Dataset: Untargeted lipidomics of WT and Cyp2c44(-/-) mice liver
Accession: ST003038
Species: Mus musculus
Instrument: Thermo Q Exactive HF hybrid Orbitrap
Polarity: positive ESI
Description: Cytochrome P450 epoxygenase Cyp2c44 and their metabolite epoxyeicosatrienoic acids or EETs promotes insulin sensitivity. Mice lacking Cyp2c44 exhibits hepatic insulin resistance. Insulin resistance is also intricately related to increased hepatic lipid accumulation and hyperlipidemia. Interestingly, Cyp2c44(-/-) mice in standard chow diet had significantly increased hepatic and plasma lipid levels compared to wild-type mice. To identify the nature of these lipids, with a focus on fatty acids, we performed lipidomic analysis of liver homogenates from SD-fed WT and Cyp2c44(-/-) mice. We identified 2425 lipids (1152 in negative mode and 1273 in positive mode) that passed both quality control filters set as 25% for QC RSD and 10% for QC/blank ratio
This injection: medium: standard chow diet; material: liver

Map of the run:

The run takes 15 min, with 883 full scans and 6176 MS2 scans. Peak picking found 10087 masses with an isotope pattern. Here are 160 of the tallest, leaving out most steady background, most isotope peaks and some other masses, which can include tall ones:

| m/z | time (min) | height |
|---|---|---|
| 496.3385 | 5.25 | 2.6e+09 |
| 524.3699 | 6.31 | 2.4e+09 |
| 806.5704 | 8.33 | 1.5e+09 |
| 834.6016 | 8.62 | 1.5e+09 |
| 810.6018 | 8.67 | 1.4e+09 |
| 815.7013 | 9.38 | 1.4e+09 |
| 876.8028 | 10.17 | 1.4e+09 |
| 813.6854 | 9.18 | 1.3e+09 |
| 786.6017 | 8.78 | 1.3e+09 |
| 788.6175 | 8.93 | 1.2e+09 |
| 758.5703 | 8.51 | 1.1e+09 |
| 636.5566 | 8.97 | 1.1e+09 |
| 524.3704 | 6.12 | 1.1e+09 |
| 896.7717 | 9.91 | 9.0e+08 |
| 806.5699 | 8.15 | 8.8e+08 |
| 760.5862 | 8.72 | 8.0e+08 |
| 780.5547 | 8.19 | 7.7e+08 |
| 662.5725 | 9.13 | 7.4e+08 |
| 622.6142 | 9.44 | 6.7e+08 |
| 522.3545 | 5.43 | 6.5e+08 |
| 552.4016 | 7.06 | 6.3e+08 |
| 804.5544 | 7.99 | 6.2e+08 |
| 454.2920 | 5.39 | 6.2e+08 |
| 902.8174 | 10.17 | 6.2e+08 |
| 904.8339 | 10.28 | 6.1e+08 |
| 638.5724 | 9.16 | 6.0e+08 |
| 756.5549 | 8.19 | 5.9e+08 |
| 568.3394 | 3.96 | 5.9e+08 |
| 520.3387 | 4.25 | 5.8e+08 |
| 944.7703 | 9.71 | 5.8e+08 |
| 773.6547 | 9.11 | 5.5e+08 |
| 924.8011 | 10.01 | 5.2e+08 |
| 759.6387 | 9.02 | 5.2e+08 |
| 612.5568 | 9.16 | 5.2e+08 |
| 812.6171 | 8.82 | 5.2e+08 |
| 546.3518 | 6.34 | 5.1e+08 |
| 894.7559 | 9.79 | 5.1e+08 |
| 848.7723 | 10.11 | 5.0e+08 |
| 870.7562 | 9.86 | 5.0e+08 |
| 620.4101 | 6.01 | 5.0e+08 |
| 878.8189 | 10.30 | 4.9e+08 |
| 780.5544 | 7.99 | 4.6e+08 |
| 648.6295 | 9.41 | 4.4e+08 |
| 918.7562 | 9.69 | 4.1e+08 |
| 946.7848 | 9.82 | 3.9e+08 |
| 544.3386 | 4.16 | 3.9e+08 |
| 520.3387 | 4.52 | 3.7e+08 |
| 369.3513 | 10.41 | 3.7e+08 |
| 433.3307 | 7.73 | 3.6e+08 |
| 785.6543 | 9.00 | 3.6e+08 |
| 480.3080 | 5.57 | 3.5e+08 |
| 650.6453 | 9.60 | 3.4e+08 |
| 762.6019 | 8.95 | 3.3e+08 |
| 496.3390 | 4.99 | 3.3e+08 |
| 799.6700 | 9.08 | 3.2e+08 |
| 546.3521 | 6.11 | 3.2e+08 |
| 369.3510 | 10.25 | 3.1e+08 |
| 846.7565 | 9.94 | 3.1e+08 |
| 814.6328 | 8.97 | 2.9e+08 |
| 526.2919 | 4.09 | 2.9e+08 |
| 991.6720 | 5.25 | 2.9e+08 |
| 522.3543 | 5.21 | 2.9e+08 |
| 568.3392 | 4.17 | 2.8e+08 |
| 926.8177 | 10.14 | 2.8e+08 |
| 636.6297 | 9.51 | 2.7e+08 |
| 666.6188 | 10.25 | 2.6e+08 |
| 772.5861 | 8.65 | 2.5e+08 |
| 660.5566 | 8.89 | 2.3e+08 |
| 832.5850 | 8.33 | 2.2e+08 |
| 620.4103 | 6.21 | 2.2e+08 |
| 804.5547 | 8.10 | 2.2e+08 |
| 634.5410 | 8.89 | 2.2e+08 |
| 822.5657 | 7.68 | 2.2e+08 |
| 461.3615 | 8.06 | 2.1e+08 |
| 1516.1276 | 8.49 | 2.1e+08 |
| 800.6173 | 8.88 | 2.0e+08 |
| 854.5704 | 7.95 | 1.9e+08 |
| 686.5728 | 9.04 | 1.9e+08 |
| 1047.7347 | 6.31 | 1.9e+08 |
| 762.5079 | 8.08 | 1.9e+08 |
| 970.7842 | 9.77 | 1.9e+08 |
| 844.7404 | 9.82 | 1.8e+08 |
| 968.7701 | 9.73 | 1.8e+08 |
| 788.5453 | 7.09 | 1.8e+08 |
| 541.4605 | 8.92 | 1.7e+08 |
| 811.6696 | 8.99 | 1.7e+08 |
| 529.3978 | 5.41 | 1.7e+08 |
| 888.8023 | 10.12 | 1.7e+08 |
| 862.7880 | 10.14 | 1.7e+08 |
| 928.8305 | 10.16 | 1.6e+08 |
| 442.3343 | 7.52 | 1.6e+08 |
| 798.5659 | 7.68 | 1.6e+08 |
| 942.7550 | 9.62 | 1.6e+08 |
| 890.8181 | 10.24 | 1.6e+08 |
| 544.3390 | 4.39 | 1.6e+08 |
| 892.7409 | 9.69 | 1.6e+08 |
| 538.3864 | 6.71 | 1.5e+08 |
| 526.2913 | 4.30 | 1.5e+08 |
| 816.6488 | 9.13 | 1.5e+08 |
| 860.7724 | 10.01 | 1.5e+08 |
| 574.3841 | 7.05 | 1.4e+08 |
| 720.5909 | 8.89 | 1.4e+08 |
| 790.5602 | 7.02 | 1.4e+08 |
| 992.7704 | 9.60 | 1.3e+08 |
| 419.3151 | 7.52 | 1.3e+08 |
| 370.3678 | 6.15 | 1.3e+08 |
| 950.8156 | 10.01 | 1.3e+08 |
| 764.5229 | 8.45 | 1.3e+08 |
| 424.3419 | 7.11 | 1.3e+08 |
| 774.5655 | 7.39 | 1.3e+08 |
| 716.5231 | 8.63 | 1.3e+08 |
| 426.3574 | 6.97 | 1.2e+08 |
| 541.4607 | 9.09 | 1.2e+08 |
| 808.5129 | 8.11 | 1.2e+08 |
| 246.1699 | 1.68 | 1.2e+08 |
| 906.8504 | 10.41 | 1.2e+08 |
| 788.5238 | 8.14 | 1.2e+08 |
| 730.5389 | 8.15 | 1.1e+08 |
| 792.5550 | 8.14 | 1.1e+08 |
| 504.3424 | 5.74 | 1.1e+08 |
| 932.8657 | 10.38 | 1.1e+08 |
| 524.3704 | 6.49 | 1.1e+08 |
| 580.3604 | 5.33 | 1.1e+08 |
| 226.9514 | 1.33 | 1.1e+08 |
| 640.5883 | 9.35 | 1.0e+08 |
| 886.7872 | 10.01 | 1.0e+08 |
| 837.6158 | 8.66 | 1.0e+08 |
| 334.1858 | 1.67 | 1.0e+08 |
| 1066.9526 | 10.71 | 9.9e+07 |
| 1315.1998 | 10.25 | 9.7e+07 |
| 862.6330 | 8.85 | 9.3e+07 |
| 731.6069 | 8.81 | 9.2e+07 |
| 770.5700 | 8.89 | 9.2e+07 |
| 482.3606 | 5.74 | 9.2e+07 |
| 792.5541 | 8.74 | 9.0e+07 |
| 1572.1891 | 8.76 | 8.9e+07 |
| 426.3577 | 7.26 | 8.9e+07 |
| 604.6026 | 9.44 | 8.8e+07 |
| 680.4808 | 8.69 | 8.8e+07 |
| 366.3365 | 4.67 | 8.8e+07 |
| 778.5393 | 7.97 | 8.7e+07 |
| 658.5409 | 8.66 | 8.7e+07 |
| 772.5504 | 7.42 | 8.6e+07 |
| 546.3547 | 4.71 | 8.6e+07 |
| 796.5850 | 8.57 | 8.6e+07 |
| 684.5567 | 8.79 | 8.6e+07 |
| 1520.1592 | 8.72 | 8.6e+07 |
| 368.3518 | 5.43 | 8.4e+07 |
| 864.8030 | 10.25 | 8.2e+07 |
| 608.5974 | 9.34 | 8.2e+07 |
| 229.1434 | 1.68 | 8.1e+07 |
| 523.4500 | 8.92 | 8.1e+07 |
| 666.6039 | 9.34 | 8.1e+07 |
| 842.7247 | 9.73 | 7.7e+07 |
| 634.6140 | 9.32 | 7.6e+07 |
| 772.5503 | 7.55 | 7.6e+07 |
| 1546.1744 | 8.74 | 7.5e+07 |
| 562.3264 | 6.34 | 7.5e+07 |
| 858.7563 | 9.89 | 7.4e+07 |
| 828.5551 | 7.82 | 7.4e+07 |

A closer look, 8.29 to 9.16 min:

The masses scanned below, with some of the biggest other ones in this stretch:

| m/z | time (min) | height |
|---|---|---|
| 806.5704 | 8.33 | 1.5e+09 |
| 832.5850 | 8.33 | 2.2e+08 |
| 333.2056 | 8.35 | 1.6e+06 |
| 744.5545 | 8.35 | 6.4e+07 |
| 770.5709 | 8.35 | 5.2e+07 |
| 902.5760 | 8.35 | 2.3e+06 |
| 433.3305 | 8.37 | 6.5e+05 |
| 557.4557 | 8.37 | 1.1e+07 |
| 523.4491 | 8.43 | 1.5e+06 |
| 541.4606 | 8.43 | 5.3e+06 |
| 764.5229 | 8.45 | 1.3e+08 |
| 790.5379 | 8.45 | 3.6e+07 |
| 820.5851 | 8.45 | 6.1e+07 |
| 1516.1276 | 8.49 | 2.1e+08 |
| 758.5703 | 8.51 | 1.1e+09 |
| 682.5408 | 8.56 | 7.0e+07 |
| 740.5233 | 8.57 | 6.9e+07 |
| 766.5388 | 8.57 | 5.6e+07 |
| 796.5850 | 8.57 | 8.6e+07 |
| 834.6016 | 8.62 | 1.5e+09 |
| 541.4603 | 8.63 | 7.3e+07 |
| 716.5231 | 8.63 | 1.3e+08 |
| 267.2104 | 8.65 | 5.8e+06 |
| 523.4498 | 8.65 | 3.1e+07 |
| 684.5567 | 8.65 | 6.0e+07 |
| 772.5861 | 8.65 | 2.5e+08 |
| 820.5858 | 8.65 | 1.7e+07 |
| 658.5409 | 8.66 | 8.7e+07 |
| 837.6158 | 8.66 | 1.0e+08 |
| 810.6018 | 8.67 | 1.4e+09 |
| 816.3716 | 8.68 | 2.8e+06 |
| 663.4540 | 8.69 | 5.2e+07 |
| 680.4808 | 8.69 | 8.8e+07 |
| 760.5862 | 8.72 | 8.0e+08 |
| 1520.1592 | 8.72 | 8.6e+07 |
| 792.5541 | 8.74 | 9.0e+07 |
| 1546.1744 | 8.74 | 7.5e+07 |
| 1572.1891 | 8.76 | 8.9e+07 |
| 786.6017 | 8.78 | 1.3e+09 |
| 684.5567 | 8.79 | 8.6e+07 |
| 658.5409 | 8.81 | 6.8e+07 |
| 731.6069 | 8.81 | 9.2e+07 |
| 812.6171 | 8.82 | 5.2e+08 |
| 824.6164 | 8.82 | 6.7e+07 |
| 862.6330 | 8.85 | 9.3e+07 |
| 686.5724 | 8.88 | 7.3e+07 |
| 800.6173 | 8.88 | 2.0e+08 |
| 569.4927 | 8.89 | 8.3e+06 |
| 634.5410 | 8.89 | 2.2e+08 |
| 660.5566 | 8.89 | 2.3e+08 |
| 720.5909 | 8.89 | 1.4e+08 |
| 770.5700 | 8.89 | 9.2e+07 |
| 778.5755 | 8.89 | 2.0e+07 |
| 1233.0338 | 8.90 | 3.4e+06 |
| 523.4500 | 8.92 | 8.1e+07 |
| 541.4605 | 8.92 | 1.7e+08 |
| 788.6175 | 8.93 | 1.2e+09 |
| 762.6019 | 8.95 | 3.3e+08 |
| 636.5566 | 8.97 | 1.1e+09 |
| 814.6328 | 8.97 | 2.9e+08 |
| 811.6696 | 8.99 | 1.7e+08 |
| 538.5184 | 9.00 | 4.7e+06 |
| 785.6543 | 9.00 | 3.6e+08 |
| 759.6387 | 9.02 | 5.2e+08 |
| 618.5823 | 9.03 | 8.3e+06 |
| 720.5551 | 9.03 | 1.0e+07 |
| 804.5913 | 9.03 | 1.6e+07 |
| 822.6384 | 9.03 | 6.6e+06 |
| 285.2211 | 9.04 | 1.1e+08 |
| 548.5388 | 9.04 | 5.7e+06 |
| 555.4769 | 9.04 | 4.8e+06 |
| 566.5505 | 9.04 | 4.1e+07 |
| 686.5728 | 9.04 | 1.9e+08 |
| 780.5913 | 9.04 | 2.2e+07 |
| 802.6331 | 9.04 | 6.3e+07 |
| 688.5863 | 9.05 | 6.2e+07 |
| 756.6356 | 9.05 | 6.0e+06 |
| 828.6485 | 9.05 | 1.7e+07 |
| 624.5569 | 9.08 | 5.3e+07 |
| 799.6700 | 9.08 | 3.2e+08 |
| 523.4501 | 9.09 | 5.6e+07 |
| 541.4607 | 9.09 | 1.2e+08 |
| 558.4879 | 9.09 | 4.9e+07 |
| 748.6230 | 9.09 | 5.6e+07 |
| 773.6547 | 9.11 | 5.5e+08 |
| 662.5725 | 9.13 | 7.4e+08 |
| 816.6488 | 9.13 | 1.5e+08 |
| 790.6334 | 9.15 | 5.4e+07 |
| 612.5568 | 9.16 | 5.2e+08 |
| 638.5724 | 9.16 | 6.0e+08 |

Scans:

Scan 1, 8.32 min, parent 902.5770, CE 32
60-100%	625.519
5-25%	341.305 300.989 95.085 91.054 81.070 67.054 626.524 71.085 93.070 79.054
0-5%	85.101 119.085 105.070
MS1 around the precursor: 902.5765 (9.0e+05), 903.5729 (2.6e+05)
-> Fragments: 341.305 C21H41O3+, 95.085 C7H11+, 91.054 C7H7+. Fragments are those of a phosphatidylinositol. Mass fits PI 38:5, C47H81O13P, as [M+NH4]+.

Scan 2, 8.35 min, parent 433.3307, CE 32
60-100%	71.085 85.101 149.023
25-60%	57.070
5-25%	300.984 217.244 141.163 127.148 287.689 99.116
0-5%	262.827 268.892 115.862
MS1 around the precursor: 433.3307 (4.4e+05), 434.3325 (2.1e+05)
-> Fragments: 149.023 C8H5O3+, 141.163 C10H21+, 127.148 C9H19+, 85.101 C6H13+, 71.085 C5H11+, 57.070 C4H9+. Likely formula C27H44O4 ([M+H]+, ion C27H45O4+). Estimated probability 0.91. Likely class: Benzene and substituted derivatives.
Structure candidates for C27H44O4 [M+H]+, most likely first: CC(C)CCCCCCCOC(=O)c1ccccc1C(=O)OCCCCCCC(C)C: 14% | 2-O-decyl 1-O-nonyl benzene-1,2-dicarboxylate, CCCCCCCCCCOC(=O)c1ccccc1C(=O)OCCCCCCCCC: 9% | not listed: 77%

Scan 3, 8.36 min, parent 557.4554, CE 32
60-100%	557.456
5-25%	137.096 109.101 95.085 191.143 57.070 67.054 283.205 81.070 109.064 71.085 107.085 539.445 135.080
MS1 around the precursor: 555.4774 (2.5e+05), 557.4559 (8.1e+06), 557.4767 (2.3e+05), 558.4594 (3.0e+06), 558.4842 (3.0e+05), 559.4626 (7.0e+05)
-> Assigned ions: 191.143 C13H19O+, 137.096 C9H13O+, 109.101 C8H13+, 95.085 C7H11+, 67.054 C5H7+, 57.070 C4H9+. Composition C36H61O4+; not identified further. Estimated probability 0.98. Likely class: Prenol lipids.

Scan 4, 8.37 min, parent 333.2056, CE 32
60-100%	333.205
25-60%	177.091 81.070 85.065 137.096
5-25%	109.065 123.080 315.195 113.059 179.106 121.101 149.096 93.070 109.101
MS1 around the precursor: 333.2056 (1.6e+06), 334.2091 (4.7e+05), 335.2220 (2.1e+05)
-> Assigned ions: 177.091 C11H13O2+, 137.096 C9H13O+, 85.065 C5H9O+, 81.070 C6H9+. Composition C20H29O4+; not identified further. Estimated probability 0.99.

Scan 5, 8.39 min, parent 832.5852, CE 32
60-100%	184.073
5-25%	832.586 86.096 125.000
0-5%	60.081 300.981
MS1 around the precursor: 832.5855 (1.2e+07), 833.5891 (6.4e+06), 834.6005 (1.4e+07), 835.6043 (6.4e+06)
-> Fragments: 184.073 C5H15NO4P+, 125.000 C2H6O4P+, 86.096 C5H12N+. Level 3: PC 40:7 | C48H82NO8P | [M+H]+.

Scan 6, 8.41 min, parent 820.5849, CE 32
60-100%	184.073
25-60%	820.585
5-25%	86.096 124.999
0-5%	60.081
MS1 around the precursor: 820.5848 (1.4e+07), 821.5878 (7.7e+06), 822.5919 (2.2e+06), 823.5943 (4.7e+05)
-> Assigned ions: 184.073 C5H15NO4P+, 124.999 C2H6O4P+, 86.096 C5H12N+, 60.081 C3H10N+. Composition C47H83NO8P+; not identified further. Estimated probability 0.99. Likely class: Glycerophospholipids.

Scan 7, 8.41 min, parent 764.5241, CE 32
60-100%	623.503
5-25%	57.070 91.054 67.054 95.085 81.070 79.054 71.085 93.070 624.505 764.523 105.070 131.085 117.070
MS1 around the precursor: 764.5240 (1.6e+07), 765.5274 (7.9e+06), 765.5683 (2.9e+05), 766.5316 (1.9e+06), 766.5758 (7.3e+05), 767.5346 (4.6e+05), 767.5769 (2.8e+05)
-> Peaks explained: 91.054 C7H7+, 67.054 C5H7+, 57.070 C4H9+. [M+H]+ of PE 38:6, C43H74NO8P (rule-based lipid annotation).

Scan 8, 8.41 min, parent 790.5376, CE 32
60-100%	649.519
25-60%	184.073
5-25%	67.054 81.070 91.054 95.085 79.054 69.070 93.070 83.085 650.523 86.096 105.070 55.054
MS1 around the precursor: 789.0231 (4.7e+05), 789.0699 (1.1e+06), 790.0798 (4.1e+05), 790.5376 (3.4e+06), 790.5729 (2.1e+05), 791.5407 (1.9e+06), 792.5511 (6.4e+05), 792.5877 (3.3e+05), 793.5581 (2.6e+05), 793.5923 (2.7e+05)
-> Fragments: 184.073 C5H15NO4P+, 91.054 C7H7+, 81.070 C6H9+, 67.054 C5H7+. Composition C45H77NO8P+; not identified further. Estimated probability 1.00. Likely class: Glycerophospholipids.

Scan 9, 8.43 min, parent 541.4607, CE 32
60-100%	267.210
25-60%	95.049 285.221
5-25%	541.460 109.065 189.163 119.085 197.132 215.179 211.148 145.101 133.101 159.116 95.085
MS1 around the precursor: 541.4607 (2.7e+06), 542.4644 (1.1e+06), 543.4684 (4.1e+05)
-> Fragments: 285.221 C20H29O+, 267.210 C20H27+, 109.065 C7H9O+, 95.049 C6H7O+. Composition C36H61O3+; not identified further. Estimated probability 0.91.
Structure candidates for C36H60O3 [M+H]+, most likely first: CCCCCCCCCCCCCCCC(=O)OCC=C(C)C=CC=C(C)C=CC12OC1(C)CCCC2(C)C: 16% | not listed: 84%

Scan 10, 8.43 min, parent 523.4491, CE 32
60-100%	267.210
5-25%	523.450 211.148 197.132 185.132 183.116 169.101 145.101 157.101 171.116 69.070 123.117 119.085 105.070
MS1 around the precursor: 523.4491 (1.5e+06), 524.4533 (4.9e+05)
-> Assigned ions: 267.210 C20H27+, 211.148 C16H19+. Composition C36H59O2+; not identified further. Estimated probability 0.96.
Structure candidates, most likely first: CCCCCCCCCCCCCCCC(=O)OCC=C(C)C=CC=C(C)C#CC1=C(C)CCCC1(C)C as [M+H]+ (in silico): 7% | CCCCCCCCCCCCCCCC(=O)OCC=C(C)C(O)C#CC(C)=CCC1=C(C)CCCC1(C)C as [M+H-H2O]+: 3% | not listed: 90%

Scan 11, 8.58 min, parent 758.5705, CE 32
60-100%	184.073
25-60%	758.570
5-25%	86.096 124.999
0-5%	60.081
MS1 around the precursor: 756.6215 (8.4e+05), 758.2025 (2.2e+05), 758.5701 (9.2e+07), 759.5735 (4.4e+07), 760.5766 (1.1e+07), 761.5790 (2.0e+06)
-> Fragment formulas: 184.073 C5H15NO4P+, 86.096 C5H12N+. phosphatidylcholine; PC 34:2; C42H80NO8P; [M+H]+.

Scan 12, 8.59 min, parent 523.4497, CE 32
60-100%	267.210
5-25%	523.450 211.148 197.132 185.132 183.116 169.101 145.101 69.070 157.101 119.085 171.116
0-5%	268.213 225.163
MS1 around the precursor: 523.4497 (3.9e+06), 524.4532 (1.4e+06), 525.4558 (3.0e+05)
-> Fragment formulas: 267.210 C20H27+, 211.148 C16H19+, 197.132 C15H17+. Composition C36H59O2+; not identified further. Estimated probability 0.96.
Structure candidates, most likely first: CCCCCCCCCCCCCCCC(=O)OCC=C(C)C=CC=C(C)C#CC1=C(C)CCCC1(C)C as [M+H]+ (in silico): 7% | CCCCCCCCCCCCCCCC(=O)OCC=C(C)C(O)C#CC(C)=CCC1=C(C)CCCC1(C)C as [M+H-H2O]+: 3% | not listed: 90%

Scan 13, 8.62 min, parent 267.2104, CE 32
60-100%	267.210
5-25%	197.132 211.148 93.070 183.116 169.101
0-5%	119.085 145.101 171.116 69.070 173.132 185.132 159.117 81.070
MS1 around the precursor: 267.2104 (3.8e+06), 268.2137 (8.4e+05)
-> Fragments: 211.148 C16H19+, 197.132 C15H17+. Composition C20H27+; not identified further. Estimated probability 1.00.

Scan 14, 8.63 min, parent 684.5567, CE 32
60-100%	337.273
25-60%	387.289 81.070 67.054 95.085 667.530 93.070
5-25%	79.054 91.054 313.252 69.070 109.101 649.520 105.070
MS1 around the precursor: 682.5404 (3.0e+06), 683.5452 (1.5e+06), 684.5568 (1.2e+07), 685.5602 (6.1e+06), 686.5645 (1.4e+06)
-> Assigned product ions: 667.530 C43H71O5+, 387.289 C25H39O3+, 337.273 C21H37O3+, 95.085 C7H11+, 81.070 C6H9+, 67.054 C5H7+. Level 3: DG 18:2_22:5 | C43H70O5 | [M+NH4]+. Chain lengths come from the fragments; sn-positions and double-bond positions are open.

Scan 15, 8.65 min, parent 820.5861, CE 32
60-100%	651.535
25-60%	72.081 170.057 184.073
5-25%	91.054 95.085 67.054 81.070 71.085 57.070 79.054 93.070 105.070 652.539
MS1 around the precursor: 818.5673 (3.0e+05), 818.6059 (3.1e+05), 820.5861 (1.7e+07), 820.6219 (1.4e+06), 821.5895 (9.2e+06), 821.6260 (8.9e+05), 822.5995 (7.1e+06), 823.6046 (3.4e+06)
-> Ion formula probably C45H84NNaO8P+.

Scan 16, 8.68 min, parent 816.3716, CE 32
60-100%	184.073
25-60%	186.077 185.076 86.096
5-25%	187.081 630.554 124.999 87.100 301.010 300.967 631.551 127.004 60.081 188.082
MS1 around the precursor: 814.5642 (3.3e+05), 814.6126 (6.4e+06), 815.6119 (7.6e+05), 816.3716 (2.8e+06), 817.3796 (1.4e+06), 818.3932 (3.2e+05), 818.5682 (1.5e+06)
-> Fragments with one fitting formula: 86.096 C5H12N+, 60.081 C3H10N+.

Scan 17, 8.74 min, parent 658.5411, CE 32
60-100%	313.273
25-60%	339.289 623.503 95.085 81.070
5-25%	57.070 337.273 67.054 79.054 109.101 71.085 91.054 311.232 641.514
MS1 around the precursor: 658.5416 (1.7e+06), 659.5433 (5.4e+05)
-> Fragments: 623.503 C41H67O4+, 339.289 C21H39O3+, 313.273 C19H37O3+, 95.085 C7H11+. Lipid: DG 38:6 (C41H68O5, [M+NH4]+).

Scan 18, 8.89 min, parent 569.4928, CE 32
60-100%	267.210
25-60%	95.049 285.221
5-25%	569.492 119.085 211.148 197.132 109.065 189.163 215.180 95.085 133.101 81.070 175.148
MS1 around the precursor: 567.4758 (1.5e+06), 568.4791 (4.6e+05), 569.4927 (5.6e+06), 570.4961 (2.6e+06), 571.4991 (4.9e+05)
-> Assigned ions: 285.221 C20H29O+, 267.210 C20H27+, 119.085 C9H11+, 95.049 C6H7O+. Ion formula probably C38H65O3+. Estimated probability 0.86.

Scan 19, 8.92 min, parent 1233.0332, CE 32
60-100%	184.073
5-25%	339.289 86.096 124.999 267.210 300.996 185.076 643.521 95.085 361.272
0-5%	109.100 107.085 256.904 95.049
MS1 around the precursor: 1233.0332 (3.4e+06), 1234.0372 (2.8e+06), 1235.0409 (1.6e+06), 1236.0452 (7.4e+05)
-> Fragments with one fitting formula: 95.085 C7H11+, 86.096 C5H12N+.

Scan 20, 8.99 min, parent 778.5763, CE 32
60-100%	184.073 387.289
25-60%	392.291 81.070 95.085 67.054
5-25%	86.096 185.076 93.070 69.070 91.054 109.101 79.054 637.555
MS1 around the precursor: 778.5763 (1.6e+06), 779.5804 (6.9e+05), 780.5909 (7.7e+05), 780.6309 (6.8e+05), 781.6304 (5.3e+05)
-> Fragment formulas: 387.289 C25H39O3+, 184.073 C5H15NO4P+, 95.085 C7H11+, 81.070 C6H9+. Composition C45H81NO7P+; not identified further. Estimated probability 1.00. Likely class: Glycerophospholipids.

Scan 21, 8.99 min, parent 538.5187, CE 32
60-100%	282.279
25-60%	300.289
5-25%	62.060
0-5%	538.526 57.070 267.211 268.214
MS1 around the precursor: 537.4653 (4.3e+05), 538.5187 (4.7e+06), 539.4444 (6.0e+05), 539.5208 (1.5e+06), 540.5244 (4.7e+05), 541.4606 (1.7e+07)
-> Fragments: 300.289 C18H38NO2+, 282.279 C18H36NO+, 62.060 C2H8NO+. Likely formula C34H67NO3 ([M+H]+, ion C34H68NO3+). Estimated probability 0.96. Likely class: Fatty Acyls.
Structure candidates for C34H67NO3 [M+H]+, most likely first: 2-(hexadecanoylamino)ethyl hexadecanoate, CCCCCCCCCCCCCCCC(=O)NCCOC(=O)CCCCCCCCCCCCCCC: 28% | N-hexadecanoyl-N-(2-hydroxyethyl)hexadecanamide, CCCCCCCCCCCCCCCC(=O)N(CCO)C(=O)CCCCCCCCCCCCCCC: 18% | 2-(2-heptylnonanoylamino)ethyl 2-hexyldecanoate, CCCCCCCCC(CCCCCC)C(=O)OCCNC(=O)C(CCCCCCC)CCCCCCC: 4% | not listed: 50%

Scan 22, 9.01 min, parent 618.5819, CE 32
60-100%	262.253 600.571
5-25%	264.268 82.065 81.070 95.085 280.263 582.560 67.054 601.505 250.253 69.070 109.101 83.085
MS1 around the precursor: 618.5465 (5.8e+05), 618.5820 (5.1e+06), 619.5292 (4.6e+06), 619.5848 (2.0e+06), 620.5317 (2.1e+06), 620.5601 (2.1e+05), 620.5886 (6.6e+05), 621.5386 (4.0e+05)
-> Peaks explained: 600.571 C40H74NO2+, 264.268 C18H34N+, 262.253 C18H32N+, 82.065 C5H8N+. A weak lead: Cer 40:3;O2, C40H75NO3, [M+H]+. Estimated probability 0.61.

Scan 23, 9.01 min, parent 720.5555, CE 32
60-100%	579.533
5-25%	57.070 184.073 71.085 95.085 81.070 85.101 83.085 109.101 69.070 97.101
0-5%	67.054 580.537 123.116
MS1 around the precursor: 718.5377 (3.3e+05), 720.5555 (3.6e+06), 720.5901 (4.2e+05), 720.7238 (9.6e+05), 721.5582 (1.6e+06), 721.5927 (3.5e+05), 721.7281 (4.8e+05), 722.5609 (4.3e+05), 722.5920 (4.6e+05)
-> Assigned ions: 579.533 C37H71O4+, 184.073 C5H15NO4P+, 71.085 C5H11+, 57.070 C4H9+. Composition C39H79NO8P+; not identified further. Estimated probability 1.00. Likely class: Glycerophospholipids.

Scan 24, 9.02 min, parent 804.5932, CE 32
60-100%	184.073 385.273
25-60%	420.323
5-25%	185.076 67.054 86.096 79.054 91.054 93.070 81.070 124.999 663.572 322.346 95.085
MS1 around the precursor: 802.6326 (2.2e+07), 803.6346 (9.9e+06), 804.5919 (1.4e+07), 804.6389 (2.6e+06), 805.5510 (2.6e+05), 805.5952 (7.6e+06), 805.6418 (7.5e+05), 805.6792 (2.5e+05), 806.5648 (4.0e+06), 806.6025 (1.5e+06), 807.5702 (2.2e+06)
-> Fragment formulas: 184.073 C5H15NO4P+, 86.096 C5H12N+, 67.054 C5H7+. Composition C47H83NO7P+; not identified further. Estimated probability 0.99. Likely class: Glycerophospholipids.

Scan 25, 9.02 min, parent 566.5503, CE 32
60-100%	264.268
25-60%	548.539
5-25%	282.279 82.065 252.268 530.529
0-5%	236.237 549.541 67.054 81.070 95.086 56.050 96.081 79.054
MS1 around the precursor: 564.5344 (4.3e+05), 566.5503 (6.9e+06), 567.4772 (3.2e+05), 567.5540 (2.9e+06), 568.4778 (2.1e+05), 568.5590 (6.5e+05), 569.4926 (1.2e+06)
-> Lipid: Cer 18:1;O2/18:0 (C36H71NO3, [M+H]+).

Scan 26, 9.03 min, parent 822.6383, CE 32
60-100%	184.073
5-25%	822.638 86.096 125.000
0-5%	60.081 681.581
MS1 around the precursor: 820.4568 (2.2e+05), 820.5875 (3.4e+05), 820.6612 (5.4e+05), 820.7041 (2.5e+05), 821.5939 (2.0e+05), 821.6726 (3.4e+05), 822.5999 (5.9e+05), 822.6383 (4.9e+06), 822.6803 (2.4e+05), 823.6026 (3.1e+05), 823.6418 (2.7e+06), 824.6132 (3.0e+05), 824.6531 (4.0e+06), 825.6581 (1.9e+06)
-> Fragments: 184.073 C5H15NO4P+, 125.000 C2H6O4P+, 86.096 C5H12N+. Level 3: PC O-40:5 | C48H88NO7P | [M+H]+.

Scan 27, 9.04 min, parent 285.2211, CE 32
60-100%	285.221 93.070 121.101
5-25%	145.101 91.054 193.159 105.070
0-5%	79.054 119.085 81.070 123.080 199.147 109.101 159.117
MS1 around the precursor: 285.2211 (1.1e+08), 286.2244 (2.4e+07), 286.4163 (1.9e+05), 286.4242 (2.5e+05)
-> Fragment formulas: 193.159 C13H21O+, 145.101 C11H13+, 105.070 C8H9+, 93.070 C7H9+, 91.054 C7H7+, 79.054 C6H7+. Composition C20H29O+; not identified further. Estimated probability 0.99. Likely class: Prenol lipids.

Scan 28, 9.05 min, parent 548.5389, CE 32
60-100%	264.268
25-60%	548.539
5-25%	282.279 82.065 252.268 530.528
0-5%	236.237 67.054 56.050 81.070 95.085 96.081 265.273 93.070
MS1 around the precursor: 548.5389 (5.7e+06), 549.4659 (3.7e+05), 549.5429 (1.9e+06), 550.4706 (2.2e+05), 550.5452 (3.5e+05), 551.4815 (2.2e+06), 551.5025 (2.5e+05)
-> Elutes with scan 25, and together they fit one molecule, C36H71NO3, as [M+H]+ there and [M+H-H2O]+ here. That would make the ion C36H70NO2+.

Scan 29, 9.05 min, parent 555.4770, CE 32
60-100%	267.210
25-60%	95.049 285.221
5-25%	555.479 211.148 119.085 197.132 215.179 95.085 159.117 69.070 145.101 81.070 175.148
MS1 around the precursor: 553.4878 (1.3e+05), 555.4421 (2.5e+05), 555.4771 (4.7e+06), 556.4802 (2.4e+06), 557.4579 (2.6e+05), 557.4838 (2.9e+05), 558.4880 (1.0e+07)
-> Fragments: 285.221 C20H29O+, 267.210 C20H27+, 95.049 C6H7O+. Ion formula probably C37H63O3+. Estimated probability 0.68.

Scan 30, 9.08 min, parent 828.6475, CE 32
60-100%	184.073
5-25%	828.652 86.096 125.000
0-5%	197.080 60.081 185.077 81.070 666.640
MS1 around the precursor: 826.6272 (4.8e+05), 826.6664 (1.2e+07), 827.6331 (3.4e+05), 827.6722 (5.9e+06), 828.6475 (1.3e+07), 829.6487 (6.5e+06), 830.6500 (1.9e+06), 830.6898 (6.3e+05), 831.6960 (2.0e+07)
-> Fragments: 184.073 C5H15NO4P+, 125.000 C2H6O4P+, 86.096 C5H12N+. Composition C47H91NO8P+; not identified further. Estimated probability 1.00. Likely class: Glycerophospholipids.

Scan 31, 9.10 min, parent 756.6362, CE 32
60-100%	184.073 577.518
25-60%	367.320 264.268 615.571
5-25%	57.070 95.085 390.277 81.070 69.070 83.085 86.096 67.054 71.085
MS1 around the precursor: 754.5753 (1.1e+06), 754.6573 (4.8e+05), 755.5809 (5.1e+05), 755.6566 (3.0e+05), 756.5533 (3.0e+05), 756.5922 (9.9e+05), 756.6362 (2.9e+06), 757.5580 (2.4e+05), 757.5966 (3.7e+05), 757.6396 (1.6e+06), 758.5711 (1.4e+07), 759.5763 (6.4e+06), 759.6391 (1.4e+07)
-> Assigned ions: 577.518 C37H69O4+, 367.320 C23H43O3+, 264.268 C18H34N+. Level 3: HexCer 18:1;O2/20:0 | C44H85NO8 | [M+H]+. Double-bond positions are not determined.

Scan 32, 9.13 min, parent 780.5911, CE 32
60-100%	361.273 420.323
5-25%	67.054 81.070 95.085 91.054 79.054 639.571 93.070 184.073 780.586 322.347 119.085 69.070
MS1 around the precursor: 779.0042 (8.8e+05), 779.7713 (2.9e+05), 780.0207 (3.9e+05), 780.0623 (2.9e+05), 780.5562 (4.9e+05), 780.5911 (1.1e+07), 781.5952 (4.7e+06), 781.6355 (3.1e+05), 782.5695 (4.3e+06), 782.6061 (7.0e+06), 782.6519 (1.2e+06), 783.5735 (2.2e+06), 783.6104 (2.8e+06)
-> Peaks explained: 361.273 C23H37O3+, 81.070 C6H9+, 67.054 C5H7+. Composition C45H83NO7P+; not identified further. Estimated probability 1.00. Likely class: Glycerophospholipids.

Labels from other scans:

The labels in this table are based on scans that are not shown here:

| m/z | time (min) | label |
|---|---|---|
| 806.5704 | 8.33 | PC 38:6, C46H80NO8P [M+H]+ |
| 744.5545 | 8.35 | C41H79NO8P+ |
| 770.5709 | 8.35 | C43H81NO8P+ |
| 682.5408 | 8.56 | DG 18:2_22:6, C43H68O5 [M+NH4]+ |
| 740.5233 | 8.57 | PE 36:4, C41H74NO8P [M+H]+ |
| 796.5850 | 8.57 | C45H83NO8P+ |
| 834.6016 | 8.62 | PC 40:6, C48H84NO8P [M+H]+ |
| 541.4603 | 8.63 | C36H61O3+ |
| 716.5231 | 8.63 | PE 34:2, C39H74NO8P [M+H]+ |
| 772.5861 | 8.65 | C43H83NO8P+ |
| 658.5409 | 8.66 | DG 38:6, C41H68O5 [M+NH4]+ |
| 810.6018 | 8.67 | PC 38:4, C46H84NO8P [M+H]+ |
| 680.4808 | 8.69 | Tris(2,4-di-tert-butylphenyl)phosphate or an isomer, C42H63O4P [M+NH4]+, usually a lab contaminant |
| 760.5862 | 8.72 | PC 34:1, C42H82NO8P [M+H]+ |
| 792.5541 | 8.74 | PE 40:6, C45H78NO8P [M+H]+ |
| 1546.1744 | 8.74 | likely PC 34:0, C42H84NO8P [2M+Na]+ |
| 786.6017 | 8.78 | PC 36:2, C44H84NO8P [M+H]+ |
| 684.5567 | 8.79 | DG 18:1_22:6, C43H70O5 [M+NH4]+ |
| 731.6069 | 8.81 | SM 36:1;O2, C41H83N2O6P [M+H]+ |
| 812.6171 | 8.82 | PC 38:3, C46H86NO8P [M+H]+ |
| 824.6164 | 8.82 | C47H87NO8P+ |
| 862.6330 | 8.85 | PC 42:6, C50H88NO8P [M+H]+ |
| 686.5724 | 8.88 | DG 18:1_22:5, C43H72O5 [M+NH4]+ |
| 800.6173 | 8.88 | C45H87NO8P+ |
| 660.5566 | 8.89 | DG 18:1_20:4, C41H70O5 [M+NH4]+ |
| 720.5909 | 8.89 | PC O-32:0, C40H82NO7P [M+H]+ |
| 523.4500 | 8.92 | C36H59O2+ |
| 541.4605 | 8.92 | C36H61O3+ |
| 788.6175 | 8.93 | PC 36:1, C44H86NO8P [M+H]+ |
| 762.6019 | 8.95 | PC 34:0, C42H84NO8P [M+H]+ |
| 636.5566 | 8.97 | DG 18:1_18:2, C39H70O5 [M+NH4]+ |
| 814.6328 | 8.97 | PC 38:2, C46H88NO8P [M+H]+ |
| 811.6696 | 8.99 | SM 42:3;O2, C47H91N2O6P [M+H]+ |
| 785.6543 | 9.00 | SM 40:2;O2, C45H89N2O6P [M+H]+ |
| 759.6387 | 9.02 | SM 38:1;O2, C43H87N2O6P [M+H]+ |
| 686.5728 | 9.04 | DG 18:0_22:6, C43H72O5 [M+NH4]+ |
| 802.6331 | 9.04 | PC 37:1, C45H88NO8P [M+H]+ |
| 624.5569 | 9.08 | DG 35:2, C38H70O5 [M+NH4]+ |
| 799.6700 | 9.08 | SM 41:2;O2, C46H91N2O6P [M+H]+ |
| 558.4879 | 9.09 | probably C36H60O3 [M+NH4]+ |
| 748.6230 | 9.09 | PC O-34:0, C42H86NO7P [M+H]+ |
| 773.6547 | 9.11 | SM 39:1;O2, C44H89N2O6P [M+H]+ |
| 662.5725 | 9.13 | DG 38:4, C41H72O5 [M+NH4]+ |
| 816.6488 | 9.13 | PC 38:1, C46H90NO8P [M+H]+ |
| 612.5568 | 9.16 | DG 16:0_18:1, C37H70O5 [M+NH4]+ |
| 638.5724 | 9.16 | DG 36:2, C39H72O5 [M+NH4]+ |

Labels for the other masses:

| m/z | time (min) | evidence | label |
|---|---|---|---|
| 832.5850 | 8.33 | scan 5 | PC 40:7, C48H82NO8P [M+H]+ |
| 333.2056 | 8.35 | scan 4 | C20H29O4+ |
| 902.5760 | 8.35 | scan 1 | PI 38:5, C47H81O13P [M+NH4]+ |
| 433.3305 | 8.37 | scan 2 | probably C27H44O4 [M+H]+ |
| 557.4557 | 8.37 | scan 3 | C36H61O4+ |
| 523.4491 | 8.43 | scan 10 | C36H59O2+ |
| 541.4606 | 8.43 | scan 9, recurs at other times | C36H61O3+ (perhaps background, or a peak's tail) |
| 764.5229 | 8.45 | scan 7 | PE 38:6, C43H74NO8P [M+H]+ |
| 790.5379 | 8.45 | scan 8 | C45H77NO8P+ |
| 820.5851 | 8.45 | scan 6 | C47H83NO8P+ |
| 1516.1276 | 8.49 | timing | probably [2M+H]+ of the molecule that gives 758.5703 (PC 34:2) |
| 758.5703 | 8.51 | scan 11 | PC 34:2, C42H80NO8P [M+H]+ |
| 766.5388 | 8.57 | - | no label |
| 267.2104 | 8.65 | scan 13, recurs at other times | C20H27+ (perhaps background, or a peak's tail) |
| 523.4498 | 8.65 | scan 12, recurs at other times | C36H59O2+ (perhaps background, or a peak's tail) |
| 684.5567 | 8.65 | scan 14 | DG 18:2_22:5, C43H70O5 [M+NH4]+ |
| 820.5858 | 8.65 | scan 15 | tentatively C45H84NNaO8P+ |
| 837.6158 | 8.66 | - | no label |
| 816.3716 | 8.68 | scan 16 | no label |
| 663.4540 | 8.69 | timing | probably [M+H]+ of the molecule that gives 680.4808 (Tris(2,4-di-tert-butylphenyl)phosphate or an isomer), usually a lab contaminant |
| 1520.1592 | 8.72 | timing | probably [2M+H]+ of the molecule that gives 760.5862 (PC 34:1) |
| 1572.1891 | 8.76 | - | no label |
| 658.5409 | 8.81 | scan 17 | DG 38:6, C41H68O5 [M+NH4]+ |
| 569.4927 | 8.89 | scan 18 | tentatively C38H65O3+ |
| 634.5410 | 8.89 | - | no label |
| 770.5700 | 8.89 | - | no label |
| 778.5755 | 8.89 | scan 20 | C45H81NO7P+ |
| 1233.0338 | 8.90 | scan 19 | no label |
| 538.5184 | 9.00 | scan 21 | probably C34H67NO3 [M+H]+ |
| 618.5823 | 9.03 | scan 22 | tentatively Cer 40:3;O2, C40H75NO3 [M+H]+ |
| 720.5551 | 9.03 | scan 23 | C39H79NO8P+ |
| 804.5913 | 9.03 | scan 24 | C47H83NO7P+ |
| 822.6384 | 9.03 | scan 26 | PC O-40:5, C48H88NO7P [M+H]+ |
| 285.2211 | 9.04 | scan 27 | C20H29O+ |
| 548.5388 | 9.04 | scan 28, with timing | probably [M+H-H2O]+ of the molecule that gives 566.5505 (Cer 18:1;O2/18:0) |
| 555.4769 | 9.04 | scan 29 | tentatively C37H63O3+ |
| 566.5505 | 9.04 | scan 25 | Cer 18:1;O2/18:0, C36H71NO3 [M+H]+ |
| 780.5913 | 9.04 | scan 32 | C45H83NO7P+ |
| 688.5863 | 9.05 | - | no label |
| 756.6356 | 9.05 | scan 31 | HexCer 18:1;O2/20:0, C44H85NO8 [M+H]+ |
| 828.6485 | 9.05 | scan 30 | C47H91NO8P+ |
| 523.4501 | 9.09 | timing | probably [M+H-H2O]+ of the molecule that gives 558.4879 (C36H60O3) |
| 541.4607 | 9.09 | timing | probably [M+H]+ of the molecule that gives 558.4879 (C36H60O3) |
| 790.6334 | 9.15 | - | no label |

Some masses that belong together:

- At 8.51 min, 2 masses probably come from one molecule, PC 34:2 (C42H80NO8P): 758.5703 [M+H]+ and 1516.1276 [2M+H]+.
- At 8.69 min, 2 masses probably come from one molecule, Tris(2,4-di-tert-butylphenyl)phosphate or an isomer (C42H63O4P), usually a lab contaminant: 680.4808 [M+NH4]+ and 663.4540 [M+H]+.
- At 8.72 min, 2 masses probably come from one molecule, PC 34:1 (C42H82NO8P): 760.5862 [M+H]+ and 1520.1592 [2M+H]+.
- At 9.04 min, 2 masses probably come from one molecule, Cer 18:1;O2/18:0 (C36H71NO3): 566.5505 [M+H]+ and 548.5388 [M+H-H2O]+.
- At 9.09 min, 3 masses probably come from one molecule, C36H60O3: 558.4879 [M+NH4]+, 541.4607 [M+H]+ and 523.4501 [M+H-H2O]+.